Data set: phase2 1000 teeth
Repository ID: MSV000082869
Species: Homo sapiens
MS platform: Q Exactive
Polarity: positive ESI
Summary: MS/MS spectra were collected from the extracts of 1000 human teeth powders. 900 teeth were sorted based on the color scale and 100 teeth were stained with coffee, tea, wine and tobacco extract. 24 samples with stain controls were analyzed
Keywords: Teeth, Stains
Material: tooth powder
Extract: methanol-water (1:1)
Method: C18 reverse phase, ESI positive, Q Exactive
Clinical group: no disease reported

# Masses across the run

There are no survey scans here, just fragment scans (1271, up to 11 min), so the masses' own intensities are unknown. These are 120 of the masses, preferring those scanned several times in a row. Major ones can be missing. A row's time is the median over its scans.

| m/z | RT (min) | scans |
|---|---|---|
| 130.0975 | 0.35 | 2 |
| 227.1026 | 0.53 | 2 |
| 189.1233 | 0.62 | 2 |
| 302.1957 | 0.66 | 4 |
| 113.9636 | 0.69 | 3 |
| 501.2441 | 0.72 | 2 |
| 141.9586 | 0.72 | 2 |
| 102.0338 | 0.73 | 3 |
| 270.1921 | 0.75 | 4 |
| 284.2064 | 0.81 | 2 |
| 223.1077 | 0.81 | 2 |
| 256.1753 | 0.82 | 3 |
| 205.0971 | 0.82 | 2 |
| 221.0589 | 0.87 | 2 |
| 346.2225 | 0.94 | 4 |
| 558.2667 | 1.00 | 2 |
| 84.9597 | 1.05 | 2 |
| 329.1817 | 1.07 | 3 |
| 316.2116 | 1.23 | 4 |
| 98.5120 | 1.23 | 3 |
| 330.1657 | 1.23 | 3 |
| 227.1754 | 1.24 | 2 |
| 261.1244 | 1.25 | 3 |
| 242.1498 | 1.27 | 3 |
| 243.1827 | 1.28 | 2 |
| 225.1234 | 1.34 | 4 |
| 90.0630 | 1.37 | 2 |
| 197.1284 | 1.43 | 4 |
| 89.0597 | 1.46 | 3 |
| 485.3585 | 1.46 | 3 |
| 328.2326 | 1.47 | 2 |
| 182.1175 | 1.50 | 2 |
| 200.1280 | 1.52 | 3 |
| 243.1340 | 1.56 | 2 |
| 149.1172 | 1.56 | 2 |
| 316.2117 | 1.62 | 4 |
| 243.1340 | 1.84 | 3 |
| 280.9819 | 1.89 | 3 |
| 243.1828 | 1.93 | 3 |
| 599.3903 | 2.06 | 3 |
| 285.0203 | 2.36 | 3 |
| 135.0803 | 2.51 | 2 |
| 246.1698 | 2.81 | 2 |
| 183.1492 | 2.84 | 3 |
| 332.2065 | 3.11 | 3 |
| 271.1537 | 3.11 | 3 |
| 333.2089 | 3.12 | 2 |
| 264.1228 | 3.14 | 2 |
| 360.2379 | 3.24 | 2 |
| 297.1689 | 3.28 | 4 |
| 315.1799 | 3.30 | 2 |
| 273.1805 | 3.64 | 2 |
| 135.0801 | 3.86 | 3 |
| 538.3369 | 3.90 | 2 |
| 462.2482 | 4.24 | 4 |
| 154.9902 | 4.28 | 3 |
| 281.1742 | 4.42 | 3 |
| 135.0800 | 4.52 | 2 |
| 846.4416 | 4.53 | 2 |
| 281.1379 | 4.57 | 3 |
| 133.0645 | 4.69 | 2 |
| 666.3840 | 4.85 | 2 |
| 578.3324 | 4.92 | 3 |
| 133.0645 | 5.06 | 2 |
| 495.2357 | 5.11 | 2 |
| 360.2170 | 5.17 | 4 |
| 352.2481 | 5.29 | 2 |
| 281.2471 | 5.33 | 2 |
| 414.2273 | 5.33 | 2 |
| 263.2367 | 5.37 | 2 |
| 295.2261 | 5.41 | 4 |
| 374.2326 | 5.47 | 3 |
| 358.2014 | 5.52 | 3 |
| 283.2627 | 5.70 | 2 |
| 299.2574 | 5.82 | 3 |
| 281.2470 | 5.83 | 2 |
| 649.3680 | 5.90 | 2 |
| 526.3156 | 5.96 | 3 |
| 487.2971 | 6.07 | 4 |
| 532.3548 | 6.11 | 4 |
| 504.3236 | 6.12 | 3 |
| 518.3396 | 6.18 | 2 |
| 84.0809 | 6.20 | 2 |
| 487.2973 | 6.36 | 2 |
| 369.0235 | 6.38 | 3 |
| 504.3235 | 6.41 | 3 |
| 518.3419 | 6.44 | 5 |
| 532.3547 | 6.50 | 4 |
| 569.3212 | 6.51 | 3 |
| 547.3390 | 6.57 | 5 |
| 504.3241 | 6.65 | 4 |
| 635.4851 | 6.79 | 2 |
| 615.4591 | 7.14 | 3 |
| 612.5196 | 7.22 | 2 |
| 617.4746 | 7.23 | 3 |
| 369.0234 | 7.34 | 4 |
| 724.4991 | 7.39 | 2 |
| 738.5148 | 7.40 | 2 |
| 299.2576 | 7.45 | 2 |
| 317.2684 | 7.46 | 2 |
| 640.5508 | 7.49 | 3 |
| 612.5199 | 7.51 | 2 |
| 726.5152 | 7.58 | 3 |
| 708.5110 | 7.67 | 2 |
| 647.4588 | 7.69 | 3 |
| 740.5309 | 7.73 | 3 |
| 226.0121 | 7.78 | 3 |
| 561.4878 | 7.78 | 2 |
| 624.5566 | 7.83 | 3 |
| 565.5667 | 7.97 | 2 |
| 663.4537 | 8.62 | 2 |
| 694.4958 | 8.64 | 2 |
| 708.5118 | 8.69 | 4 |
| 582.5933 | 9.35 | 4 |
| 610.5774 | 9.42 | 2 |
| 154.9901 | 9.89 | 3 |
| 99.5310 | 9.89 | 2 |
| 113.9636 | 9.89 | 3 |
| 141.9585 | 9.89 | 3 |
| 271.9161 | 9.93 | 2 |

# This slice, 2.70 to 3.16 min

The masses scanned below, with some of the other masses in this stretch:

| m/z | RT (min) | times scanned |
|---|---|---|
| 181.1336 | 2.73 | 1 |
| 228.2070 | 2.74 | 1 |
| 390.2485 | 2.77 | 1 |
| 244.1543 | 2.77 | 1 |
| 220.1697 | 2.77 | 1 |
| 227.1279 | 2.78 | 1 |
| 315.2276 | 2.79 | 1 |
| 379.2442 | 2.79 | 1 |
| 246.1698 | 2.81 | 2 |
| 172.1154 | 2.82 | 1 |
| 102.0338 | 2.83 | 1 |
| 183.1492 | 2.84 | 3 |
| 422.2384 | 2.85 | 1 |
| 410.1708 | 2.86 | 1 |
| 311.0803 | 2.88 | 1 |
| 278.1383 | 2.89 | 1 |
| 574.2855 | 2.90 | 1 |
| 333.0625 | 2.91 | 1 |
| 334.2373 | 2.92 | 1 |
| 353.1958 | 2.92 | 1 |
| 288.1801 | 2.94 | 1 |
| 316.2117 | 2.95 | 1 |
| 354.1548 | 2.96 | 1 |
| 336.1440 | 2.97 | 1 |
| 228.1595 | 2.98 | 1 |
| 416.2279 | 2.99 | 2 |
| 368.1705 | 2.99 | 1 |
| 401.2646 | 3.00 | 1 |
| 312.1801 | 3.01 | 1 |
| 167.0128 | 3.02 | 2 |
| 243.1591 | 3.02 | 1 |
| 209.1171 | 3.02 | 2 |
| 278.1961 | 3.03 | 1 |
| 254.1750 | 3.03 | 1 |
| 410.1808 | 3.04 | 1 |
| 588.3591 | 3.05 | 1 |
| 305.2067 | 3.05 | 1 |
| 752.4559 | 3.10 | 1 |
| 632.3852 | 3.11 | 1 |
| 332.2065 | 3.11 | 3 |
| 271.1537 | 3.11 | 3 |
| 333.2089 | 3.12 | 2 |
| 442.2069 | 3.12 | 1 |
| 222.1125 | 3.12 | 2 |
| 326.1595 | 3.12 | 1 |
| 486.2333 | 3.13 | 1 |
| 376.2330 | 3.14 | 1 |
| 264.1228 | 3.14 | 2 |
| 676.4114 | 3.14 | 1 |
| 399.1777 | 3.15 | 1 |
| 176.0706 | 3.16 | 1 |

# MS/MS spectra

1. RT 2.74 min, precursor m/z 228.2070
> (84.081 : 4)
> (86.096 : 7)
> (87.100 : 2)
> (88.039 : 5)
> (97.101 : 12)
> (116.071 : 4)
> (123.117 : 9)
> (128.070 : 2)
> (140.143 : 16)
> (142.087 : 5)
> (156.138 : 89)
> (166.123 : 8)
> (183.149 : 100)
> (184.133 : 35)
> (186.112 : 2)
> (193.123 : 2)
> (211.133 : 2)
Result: C12H26N3O+; most likely C12H25N3O as [M+H]+. No structure assigned. A better scan would help confirm this. Confidence 0.77.
Peaks:
- 84.081: C5H10N+
- 86.096: C5H12N+
- 97.101: C7H13+
- 123.117: C9H15+
- 140.143: C9H18N+ (loss of C3H8N2O)
- 156.138: C9H18NO+ (loss of C3H8N2)
- 183.149: C10H19N2O+ (loss of C2H7N)

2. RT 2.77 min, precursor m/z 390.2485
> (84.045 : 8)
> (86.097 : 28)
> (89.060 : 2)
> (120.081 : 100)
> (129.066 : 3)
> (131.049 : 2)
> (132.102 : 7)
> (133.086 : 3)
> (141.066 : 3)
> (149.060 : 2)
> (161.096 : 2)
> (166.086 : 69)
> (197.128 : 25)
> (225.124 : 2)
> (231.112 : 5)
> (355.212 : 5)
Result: Fragments with one fitting formula: 132.102 C6H14NO2+, 120.081 C8H10N+, 86.097 C5H12N+, 84.045 C4H6NO+.

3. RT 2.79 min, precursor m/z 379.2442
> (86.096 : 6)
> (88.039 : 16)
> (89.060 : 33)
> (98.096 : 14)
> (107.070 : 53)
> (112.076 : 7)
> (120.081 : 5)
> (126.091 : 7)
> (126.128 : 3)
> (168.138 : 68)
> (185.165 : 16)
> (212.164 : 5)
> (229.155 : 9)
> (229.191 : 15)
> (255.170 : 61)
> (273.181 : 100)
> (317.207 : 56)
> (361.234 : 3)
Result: C17H35N2O7+; most likely C17H34N2O7 as [M+H]+. No structure assigned. Confidence 0.95.
Peaks:
- 86.096: C5H12N+
- 88.039: C3H6NO2+
- 89.060: C4H9O2+
- 98.096: C6H12N+
- 107.070: C4H11O3+
- 112.076: C6H10NO+
- 120.081: C8H10N+
- 126.091: C7H12NO+
- 168.138: C10H18NO+
- 185.165: C10H21N2O+
- 212.164: C12H22NO2+
- 229.155: C11H21N2O3+
- 229.191: C12H25N2O2+
- 273.181: C13H25N2O4+
- 317.207: C15H29N2O5+ (loss of C2H6O2)

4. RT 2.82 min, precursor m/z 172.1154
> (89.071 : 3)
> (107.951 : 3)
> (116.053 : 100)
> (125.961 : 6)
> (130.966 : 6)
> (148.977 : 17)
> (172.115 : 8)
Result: C9H18NS+; most likely C9H17NS as [M+H]+. No structure assigned. Confidence 0.72.
Candidates for C9H17NS [M+H]+, with the chance of each:
- CC1=NC(CC(C)C)SC1C (7%)
- CCC(C)CCCCN=C=S (in silico) (3%)
- something else (90%)
Peaks:
- 116.053: C5H10NS+ (loss of C4H8)
- 172.115: C9H18NS+ (precursor)

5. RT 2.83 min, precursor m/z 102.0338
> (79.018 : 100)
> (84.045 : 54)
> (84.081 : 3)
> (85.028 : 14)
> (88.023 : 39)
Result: Unassigned.

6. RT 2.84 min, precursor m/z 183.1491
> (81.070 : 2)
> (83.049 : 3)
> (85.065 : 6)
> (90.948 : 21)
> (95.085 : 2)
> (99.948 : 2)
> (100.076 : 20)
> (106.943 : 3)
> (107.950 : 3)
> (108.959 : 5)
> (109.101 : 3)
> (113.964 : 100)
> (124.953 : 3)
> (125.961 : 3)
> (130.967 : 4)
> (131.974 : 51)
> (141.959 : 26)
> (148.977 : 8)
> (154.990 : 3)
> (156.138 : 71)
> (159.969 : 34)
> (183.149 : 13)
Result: Ion formula probably C10H19N2O+. A better scan would help confirm this. Some main peaks are unassigned, so the spectrum may be mixed.

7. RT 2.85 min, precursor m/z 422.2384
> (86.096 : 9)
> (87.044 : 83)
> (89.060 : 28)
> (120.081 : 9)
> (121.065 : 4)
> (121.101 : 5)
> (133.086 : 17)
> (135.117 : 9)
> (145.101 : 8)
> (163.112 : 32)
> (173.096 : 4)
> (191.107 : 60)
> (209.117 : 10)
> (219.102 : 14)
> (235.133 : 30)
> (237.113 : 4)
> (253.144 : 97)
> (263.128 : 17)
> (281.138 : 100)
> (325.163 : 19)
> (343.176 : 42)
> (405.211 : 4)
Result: C19H36NO9+; most likely C19H32O9 as [M+NH4]+. No structure assigned. Confidence 0.92.
Peaks:
- 87.044: C4H7O2+
- 89.060: C4H9O2+
- 121.101: C9H13+
- 133.086: C6H13O3+
- 135.117: C10H15+
- 145.101: C11H13+
- 163.112: C11H15O+
- 191.107: C12H15O2+
- 209.117: C12H17O3+
- 219.102: C13H15O3+
- 325.163: C17H25O6+
- 343.176: C17H27O7+
- 405.211: C19H33O9+ (loss of NH3)

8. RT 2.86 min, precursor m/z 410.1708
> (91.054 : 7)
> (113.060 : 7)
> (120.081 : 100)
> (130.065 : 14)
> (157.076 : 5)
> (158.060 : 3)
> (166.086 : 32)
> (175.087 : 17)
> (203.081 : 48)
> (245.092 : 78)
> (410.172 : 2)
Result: C22H24N3O5+; most likely C22H23N3O5 as [M+H]+. No structure assigned. Confidence 0.81.
Candidates for C22H23N3O5 [M+H]+, with the chance of each:
- O=C(CC1NC(=O)C(Cc2ccccc2)NC1=O)NC(Cc1ccccc1)C(=O)O (in silico) (17%)
- something else (83%)
Peaks:
- 91.054: C7H7+
- 113.060: C6H9O2+
- 120.081: C8H10N+
- 130.065: C9H8N+
- 157.076: C10H9N2+
- 166.086: C9H12NO2+
- 175.087: C10H11N2O+
- 203.081: C11H11N2O2+
- 245.092: C13H13N2O3+
- 410.172: C22H24N3O5+ (precursor)

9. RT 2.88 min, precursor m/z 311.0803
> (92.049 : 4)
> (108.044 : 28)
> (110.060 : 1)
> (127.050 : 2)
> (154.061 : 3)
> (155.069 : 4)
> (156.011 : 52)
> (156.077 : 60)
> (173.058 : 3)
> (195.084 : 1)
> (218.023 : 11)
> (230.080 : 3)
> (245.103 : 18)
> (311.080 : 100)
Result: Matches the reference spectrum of Sulfadimethoxine. Formula C12H14N4O4S, ion [M+H]+, structure O=S(=O)(Nc1cc(OC)nc(OC)n1)c1ccc(N)cc1.
Peaks:
- 92.049: C6H6N+ (*c1ccc(N)cc1)
- 108.044: C6H6NO+
- 110.060: C6H8NO+
- 127.050: C5H7N2O2+
- 154.061: C6H8N3O2+ (*Nc1cc(OC)nc(OC)n1)
- 156.011: C6H6NO2S+ (*S(=O)(=O)c1ccc(N)cc1)
- 156.077: C6H10N3O2+ (*Nc1cc(OC)nc(OC)n1)
- 218.023: C6H8N3O4S+ (*S(=O)(=O)Nc1cc(OC)nc(OC)n1)
- 245.103: C12H13N4O2+ (loss of H2O2S)
- 311.080: C12H15N4O4S+ (precursor)

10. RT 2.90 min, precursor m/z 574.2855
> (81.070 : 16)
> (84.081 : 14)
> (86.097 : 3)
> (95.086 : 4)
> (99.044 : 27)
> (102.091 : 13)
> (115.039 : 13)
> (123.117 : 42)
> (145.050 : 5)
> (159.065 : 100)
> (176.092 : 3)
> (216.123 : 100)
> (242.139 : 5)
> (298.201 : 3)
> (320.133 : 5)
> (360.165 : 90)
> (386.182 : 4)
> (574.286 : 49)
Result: Ion formula probably C27H44NO12+. Confidence 0.78.
Peaks:
- 81.070: C6H9+
- 84.081: C5H10N+
- 99.044: C5H7O2+
- 102.091: C5H12NO+
- 115.039: C5H7O3+
- 123.117: C9H15+
- 145.050: C6H9O4+
- 159.065: C7H11O4+
- 216.123: C10H18NO4+
- 242.139: C12H20NO4+
- 320.133: C13H22NO8+
- 360.165: C16H26NO8+
- 574.286: C27H44NO12+ (precursor)

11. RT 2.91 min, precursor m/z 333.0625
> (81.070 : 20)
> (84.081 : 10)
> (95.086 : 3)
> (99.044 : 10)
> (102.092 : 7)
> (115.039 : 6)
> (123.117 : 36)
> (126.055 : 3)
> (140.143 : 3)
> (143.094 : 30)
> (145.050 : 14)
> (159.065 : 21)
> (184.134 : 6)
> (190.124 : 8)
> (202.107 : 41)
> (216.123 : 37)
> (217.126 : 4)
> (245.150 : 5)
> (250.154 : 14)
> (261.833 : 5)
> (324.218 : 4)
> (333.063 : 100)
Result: Comes out with scan 9, and together they fit one molecule, C12H14N4O4S, as [M+H]+ there and [M+Na]+ here. So this ion is probably C12H14N4NaO4S+.

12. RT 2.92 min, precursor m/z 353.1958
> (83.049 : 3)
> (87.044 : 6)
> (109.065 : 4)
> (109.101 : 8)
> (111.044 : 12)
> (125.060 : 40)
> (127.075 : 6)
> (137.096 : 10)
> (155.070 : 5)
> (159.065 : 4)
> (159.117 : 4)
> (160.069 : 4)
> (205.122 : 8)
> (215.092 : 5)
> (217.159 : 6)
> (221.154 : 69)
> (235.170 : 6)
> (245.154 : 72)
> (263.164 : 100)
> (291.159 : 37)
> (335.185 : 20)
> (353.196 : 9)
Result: Composition C19H29O6+; not identified further. Confidence 0.93.
Peaks:
- 87.044: C4H7O2+
- 109.101: C8H13+
- 111.044: C6H7O2+
- 125.060: C7H9O2+
- 127.075: C7H11O2+
- 137.096: C9H13O+
- 155.070: C8H11O3+
- 159.065: C7H11O4+
- 159.117: C12H15+
- 205.122: C13H17O2+
- 215.092: C10H15O5+
- 217.159: C15H21O+
- 221.154: C14H21O2+
- 235.170: C15H23O2+
- 245.154: C16H21O2+
- 263.164: C16H23O3+ (loss of C3H6O3)
- 291.159: C17H23O4+ (loss of C2H6O2)
- 335.185: C19H27O5+ (loss of H2O)
- 353.196: C19H29O6+ (precursor)

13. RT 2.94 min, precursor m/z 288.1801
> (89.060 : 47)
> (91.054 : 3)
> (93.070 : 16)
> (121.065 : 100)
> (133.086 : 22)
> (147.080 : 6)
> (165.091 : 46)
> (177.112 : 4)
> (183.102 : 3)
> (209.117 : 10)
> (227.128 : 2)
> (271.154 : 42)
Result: [M+NH4]+ of C14H22O5, probably 2-[2-[2-(2-phenoxyethoxy)ethoxy]ethoxy]ethanol, OCCOCCOCCOCCOc1ccccc1. Confidence 0.75.
Candidates for C14H22O5 [M+NH4]+, with the chance of each:
- 2-[2-[2-(2-phenoxyethoxy)ethoxy]ethoxy]ethanol, OCCOCCOCCOCCOc1ccccc1 (75%)
- something else (25%)
Peaks:
- 89.060: C4H9O2+ (*CCOCCO)
- 93.070: C7H9+
- 121.065: C8H9O+ (*CCOc1ccccc1)
- 133.086: C6H13O3+ (*CCOCCOCCO)
- 147.080: C10H11O+
- 177.112: C8H17O4+ (*CCOCCOCCOCCO)
- 209.117: C12H17O3+ (*CCOCCOCCOc1ccccc1)
- 271.154: C14H23O5+ (loss of NH3)

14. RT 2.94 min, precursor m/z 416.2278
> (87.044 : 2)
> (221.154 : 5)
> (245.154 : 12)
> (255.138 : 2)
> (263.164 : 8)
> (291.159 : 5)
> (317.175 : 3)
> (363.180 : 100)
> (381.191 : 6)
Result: C20H34NO8+; most likely C20H30O8 as [M+NH4]+. No structure assigned. Confidence 0.97.
Peaks:
- 221.154: C14H21O2+
- 263.164: C16H23O3+
- 291.159: C17H23O4+
- 363.180: C20H27O6+ (loss of 2 H2O + NH3)
- 381.191: C20H29O7+ (loss of H2O + NH3)

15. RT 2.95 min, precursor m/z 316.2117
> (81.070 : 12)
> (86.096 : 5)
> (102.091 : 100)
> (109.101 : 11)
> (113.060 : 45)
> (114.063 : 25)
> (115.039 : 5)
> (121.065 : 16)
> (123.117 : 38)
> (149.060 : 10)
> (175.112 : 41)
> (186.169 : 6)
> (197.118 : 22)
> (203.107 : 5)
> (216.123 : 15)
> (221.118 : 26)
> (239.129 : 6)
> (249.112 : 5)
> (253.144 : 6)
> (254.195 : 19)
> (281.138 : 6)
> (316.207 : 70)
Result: Fragments with one fitting formula: 123.117 C9H15+, 115.039 C5H7O3+, 113.060 C6H9O2+, 109.101 C8H13+, 102.091 C5H12NO+, 86.096 C5H12N+, 81.070 C6H9+. Formula candidates: C16H30NO5+, score 0.29.

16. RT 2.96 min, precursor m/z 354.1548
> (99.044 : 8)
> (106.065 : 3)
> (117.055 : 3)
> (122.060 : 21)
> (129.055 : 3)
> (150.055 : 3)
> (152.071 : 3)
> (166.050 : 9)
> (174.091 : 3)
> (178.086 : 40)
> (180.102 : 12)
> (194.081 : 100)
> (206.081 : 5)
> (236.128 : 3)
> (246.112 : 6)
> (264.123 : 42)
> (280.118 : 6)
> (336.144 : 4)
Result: C17H24NO7+; most likely C17H23NO7 as [M+H]+. No structure assigned. Confidence 0.81.
Peaks:
- 99.044: C5H7O2+
- 122.060: C7H8NO+
- 166.050: C8H8NO3+
- 178.086: C10H12NO2+
- 180.102: C10H14NO2+
- 194.081: C10H12NO3+
- 206.081: C11H12NO3+
- 246.112: C14H16NO3+
- 264.123: C14H18NO4+ (loss of C3H6O3)
- 280.118: C14H18NO5+ (loss of C3H6O2)
- 336.144: C17H22NO6+ (loss of H2O)

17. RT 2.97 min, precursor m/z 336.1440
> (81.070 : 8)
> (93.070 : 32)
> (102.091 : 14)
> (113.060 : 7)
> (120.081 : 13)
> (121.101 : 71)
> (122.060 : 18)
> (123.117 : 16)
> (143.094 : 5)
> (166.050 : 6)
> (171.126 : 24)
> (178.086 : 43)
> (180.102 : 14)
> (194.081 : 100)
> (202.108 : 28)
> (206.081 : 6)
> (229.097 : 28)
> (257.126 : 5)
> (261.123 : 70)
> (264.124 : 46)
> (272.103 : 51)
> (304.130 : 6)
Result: Ion formula probably C17H22NO6+. Confidence 0.59.
Peaks:
- 81.070: C6H9+
- 93.070: C7H9+
- 102.091: C5H12NO+
- 113.060: C6H9O2+
- 120.081: C8H10N+
- 121.101: C9H13+
- 122.060: C7H8NO+
- 123.117: C9H15+
- 166.050: C8H8NO3+
- 178.086: C10H12NO2+
- 180.102: C10H14NO2+
- 194.081: C10H12NO3+
- 202.108: C9H16NO4+
- 206.081: C11H12NO3+
- 264.124: C14H18NO4+ (loss of C3H4O2)

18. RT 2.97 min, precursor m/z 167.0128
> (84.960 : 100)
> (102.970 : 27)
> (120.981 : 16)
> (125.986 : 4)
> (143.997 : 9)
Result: Reads as inorganic or metal-containing ion. Confidence 0.80.

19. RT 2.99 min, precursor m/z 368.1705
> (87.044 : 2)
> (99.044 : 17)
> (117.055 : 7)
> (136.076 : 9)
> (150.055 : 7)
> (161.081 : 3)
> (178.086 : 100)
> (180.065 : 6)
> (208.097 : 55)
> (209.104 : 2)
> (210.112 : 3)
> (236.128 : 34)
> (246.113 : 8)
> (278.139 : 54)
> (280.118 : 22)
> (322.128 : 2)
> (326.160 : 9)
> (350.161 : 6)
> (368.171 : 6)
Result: Formula C18H25NO7 ([M+H]+), rings plus double bonds: 7. No structure assigned.
Peaks:
- 99.044: C5H7O2+
- 117.055: C5H9O3+
- 136.076: C8H10NO+
- 150.055: C8H8NO2+
- 178.086: C10H12NO2+
- 180.065: C9H10NO3+
- 208.097: C11H14NO3+
- 236.128: C13H18NO3+
- 246.113: C14H16NO3+
- 278.139: C15H20NO4+ (loss of C3H6O3)
- 280.118: C14H18NO5+ (loss of C4H8O2)
- 326.160: C16H24NO6+ (loss of C2H2O)
- 350.161: C18H24NO6+ (loss of H2O)
- 368.171: C18H26NO7+ (precursor)

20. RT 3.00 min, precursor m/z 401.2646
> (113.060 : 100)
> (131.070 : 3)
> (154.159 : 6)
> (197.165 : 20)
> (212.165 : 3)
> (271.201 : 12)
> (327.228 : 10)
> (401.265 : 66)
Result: C20H37N2O6+; most likely C20H36N2O6 as [M+H]+. No structure assigned. Confidence 0.98. Likely class: Carboxylic acids and derivatives.
Peaks:
- 113.060: C6H9O2+
- 154.159: C10H20N+
- 197.165: C11H21N2O+
- 271.201: C14H27N2O3+
- 327.228: C17H31N2O4+ (loss of C3H6O2)
- 401.265: C20H37N2O6+ (precursor)

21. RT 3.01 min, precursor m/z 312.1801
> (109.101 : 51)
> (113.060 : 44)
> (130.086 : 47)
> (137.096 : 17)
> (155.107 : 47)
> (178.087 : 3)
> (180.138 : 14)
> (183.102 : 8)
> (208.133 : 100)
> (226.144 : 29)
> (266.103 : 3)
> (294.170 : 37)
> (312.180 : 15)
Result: C16H26NO5+; most likely C16H25NO5 as [M+H]+. No structure assigned. Confidence 0.86.
Peaks:
- 109.101: C8H13+
- 113.060: C6H9O2+
- 130.086: C6H12NO2+
- 137.096: C9H13O+
- 155.107: C9H15O2+
- 180.138: C11H18NO+
- 183.102: C10H15O3+
- 208.133: C12H18NO2+
- 226.144: C12H20NO3+ (loss of C4H6O2)
- 294.170: C16H24NO4+ (loss of H2O)
- 312.180: C16H26NO5+ (precursor)

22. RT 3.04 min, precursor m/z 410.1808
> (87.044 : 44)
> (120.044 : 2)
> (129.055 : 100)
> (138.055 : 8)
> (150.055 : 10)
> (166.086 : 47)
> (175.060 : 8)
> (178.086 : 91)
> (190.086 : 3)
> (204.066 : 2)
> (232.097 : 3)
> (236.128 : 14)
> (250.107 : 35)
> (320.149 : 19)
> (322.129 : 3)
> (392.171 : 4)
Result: Composition C20H28NO8+; not identified further. Confidence 0.99.
Peaks:
- 87.044: C4H7O2+
- 129.055: C6H9O3+
- 138.055: C7H8NO2+
- 150.055: C8H8NO2+
- 166.086: C9H12NO2+
- 175.060: C7H11O5+
- 178.086: C10H12NO2+
- 236.128: C13H18NO3+
- 250.107: C13H16NO4+
- 320.149: C17H22NO5+ (loss of C3H6O3)
- 392.171: C20H26NO7+ (loss of H2O)

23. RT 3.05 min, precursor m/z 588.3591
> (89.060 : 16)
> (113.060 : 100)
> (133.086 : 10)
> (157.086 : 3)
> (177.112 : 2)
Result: Tentatively C=C(C)C(=O)OCCOCCOCCOCCOCCOCCOCCOCCOCCOCCOCCO (C26H50O13, [M+NH4]+). Confidence 0.69.
Candidates for C26H50O13 [M+NH4]+, with the chance of each:
- C=C(C)C(=O)OCCOCCOCCOCCOCCOCCOCCOCCOCCOCCOCCO (69%)
- something else (31%)
Peaks:
- 89.060: C4H9O2+
- 113.060: C6H9O2+
- 133.086: C6H13O3+

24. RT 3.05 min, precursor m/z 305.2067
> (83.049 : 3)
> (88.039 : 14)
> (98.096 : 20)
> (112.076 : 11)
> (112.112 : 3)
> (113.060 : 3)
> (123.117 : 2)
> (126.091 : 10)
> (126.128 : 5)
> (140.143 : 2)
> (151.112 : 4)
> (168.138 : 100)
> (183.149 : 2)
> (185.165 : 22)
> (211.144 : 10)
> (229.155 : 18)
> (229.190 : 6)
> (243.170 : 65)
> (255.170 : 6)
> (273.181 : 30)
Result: C14H29N2O5+; most likely C14H28N2O5 as [M+H]+. No structure assigned. Confidence 0.72.
Peaks:
- 88.039: C3H6NO2+
- 98.096: C6H12N+
- 112.076: C6H10NO+
- 126.091: C7H12NO+
- 126.128: C8H16N+
- 168.138: C10H18NO+
- 185.165: C10H21N2O+
- 211.144: C11H19N2O2+
- 229.155: C11H21N2O3+ (loss of C3H8O2)
- 229.190: C12H25N2O2+ (loss of C2H4O3)
- 243.170: C12H23N2O3+ (loss of C2H6O2)
- 255.170: C13H23N2O3+
- 273.181: C13H25N2O4+ (loss of CH4O)

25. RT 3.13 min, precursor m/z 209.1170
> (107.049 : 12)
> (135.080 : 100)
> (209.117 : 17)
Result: Composition C12H17O3+; not identified further. Confidence 0.99.
Peaks:
- 107.049: C7H7O+
- 135.080: C9H11O+ (loss of C3H6O2)
- 209.117: C12H17O3+ (precursor)

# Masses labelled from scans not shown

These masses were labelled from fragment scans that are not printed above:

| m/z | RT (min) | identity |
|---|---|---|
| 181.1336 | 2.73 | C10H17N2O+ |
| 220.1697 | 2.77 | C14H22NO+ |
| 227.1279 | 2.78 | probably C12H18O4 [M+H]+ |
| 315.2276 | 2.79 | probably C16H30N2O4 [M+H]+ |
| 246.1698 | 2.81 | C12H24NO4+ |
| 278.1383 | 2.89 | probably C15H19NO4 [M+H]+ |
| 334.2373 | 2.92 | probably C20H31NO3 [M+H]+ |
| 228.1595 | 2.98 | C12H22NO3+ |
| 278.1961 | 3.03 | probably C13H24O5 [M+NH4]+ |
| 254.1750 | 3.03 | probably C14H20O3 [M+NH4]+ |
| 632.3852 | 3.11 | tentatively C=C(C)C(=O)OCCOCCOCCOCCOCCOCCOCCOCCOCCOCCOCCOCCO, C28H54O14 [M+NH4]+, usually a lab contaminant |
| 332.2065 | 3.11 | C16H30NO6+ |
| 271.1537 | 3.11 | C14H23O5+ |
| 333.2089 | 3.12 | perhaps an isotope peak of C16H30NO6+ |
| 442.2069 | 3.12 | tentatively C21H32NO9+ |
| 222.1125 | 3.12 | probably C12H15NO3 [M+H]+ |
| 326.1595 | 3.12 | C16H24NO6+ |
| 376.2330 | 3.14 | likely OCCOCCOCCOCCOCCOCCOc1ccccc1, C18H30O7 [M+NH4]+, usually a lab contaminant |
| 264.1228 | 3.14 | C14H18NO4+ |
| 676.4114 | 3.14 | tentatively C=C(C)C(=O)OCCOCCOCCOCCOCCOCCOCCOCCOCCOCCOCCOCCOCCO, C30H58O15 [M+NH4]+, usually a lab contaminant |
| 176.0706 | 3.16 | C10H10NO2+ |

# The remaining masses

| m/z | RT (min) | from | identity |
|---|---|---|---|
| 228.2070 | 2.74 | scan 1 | probably C12H25N3O [M+H]+ |
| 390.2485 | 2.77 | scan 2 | unlabelled |
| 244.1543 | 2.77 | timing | probably [M+NH4]+ of the molecule that gives 227.1279 (C12H18O4) |
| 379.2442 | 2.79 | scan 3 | probably C17H34N2O7 [M+H]+ |
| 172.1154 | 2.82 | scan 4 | probably C9H17NS [M+H]+ |
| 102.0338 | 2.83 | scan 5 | unlabelled |
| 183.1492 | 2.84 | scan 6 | tentatively C10H19N2O+ (the spectrum may be mixed) |
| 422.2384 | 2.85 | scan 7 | probably C19H32O9 [M+NH4]+ |
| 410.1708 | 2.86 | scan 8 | probably C22H23N3O5 [M+H]+ |
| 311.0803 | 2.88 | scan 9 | putatively Sulfadimethoxine, C12H14N4O4S [M+H]+, often an added standard |
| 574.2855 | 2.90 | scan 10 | tentatively C27H44NO12+ |
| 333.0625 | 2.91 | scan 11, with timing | probably [M+Na]+ of the molecule that gives 311.0803 (putatively Sulfadimethoxine), often an added standard |
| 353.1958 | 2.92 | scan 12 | C19H29O6+ |
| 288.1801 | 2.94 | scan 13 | likely 2-[2-[2-(2-phenoxyethoxy)ethoxy]ethoxy]ethanol, C14H22O5 [M+NH4]+, usually a lab contaminant |
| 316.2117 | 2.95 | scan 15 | unlabelled |
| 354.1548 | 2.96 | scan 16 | probably C17H23NO7 [M+H]+ |
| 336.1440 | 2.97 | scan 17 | tentatively C17H22NO6+ |
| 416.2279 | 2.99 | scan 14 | probably C20H30O8 [M+NH4]+ |
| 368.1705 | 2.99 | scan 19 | probably C18H25NO7 [M+H]+ |
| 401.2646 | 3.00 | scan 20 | probably C20H36N2O6 [M+H]+ |
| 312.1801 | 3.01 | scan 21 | probably C16H25NO5 [M+H]+ |
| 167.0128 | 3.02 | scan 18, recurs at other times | probably an inorganic or metal-containing ion (perhaps background, or a peak's tail) |
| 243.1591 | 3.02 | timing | probably [M+H-H2O]+ of the molecule that gives 278.1961 (C13H24O5) |
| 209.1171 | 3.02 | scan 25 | C12H17O3+ |
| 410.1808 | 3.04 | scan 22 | C20H28NO8+ |
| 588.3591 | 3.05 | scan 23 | tentatively C=C(C)C(=O)OCCOCCOCCOCCOCCOCCOCCOCCOCCOCCOCCO, C26H50O13 [M+NH4]+, usually a lab contaminant |
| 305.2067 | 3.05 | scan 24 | probably C14H28N2O5 [M+H]+ |
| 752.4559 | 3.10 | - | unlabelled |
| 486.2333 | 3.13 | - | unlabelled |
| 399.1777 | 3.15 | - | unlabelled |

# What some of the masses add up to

- At 2.78 min, 2 masses probably come from one molecule, C12H18O4: 227.1279 [M+H]+ and 244.1543 [M+NH4]+.
- At 2.88 min, 2 masses probably come from one molecule, putatively Sulfadimethoxine (C12H14N4O4S), often an added standard: 311.0803 [M+H]+ and 333.0625 [M+Na]+.
- At 3.03 min, 2 masses probably come from one molecule, C13H24O5: 278.1961 [M+NH4]+ and 243.1591 [M+H-H2O]+.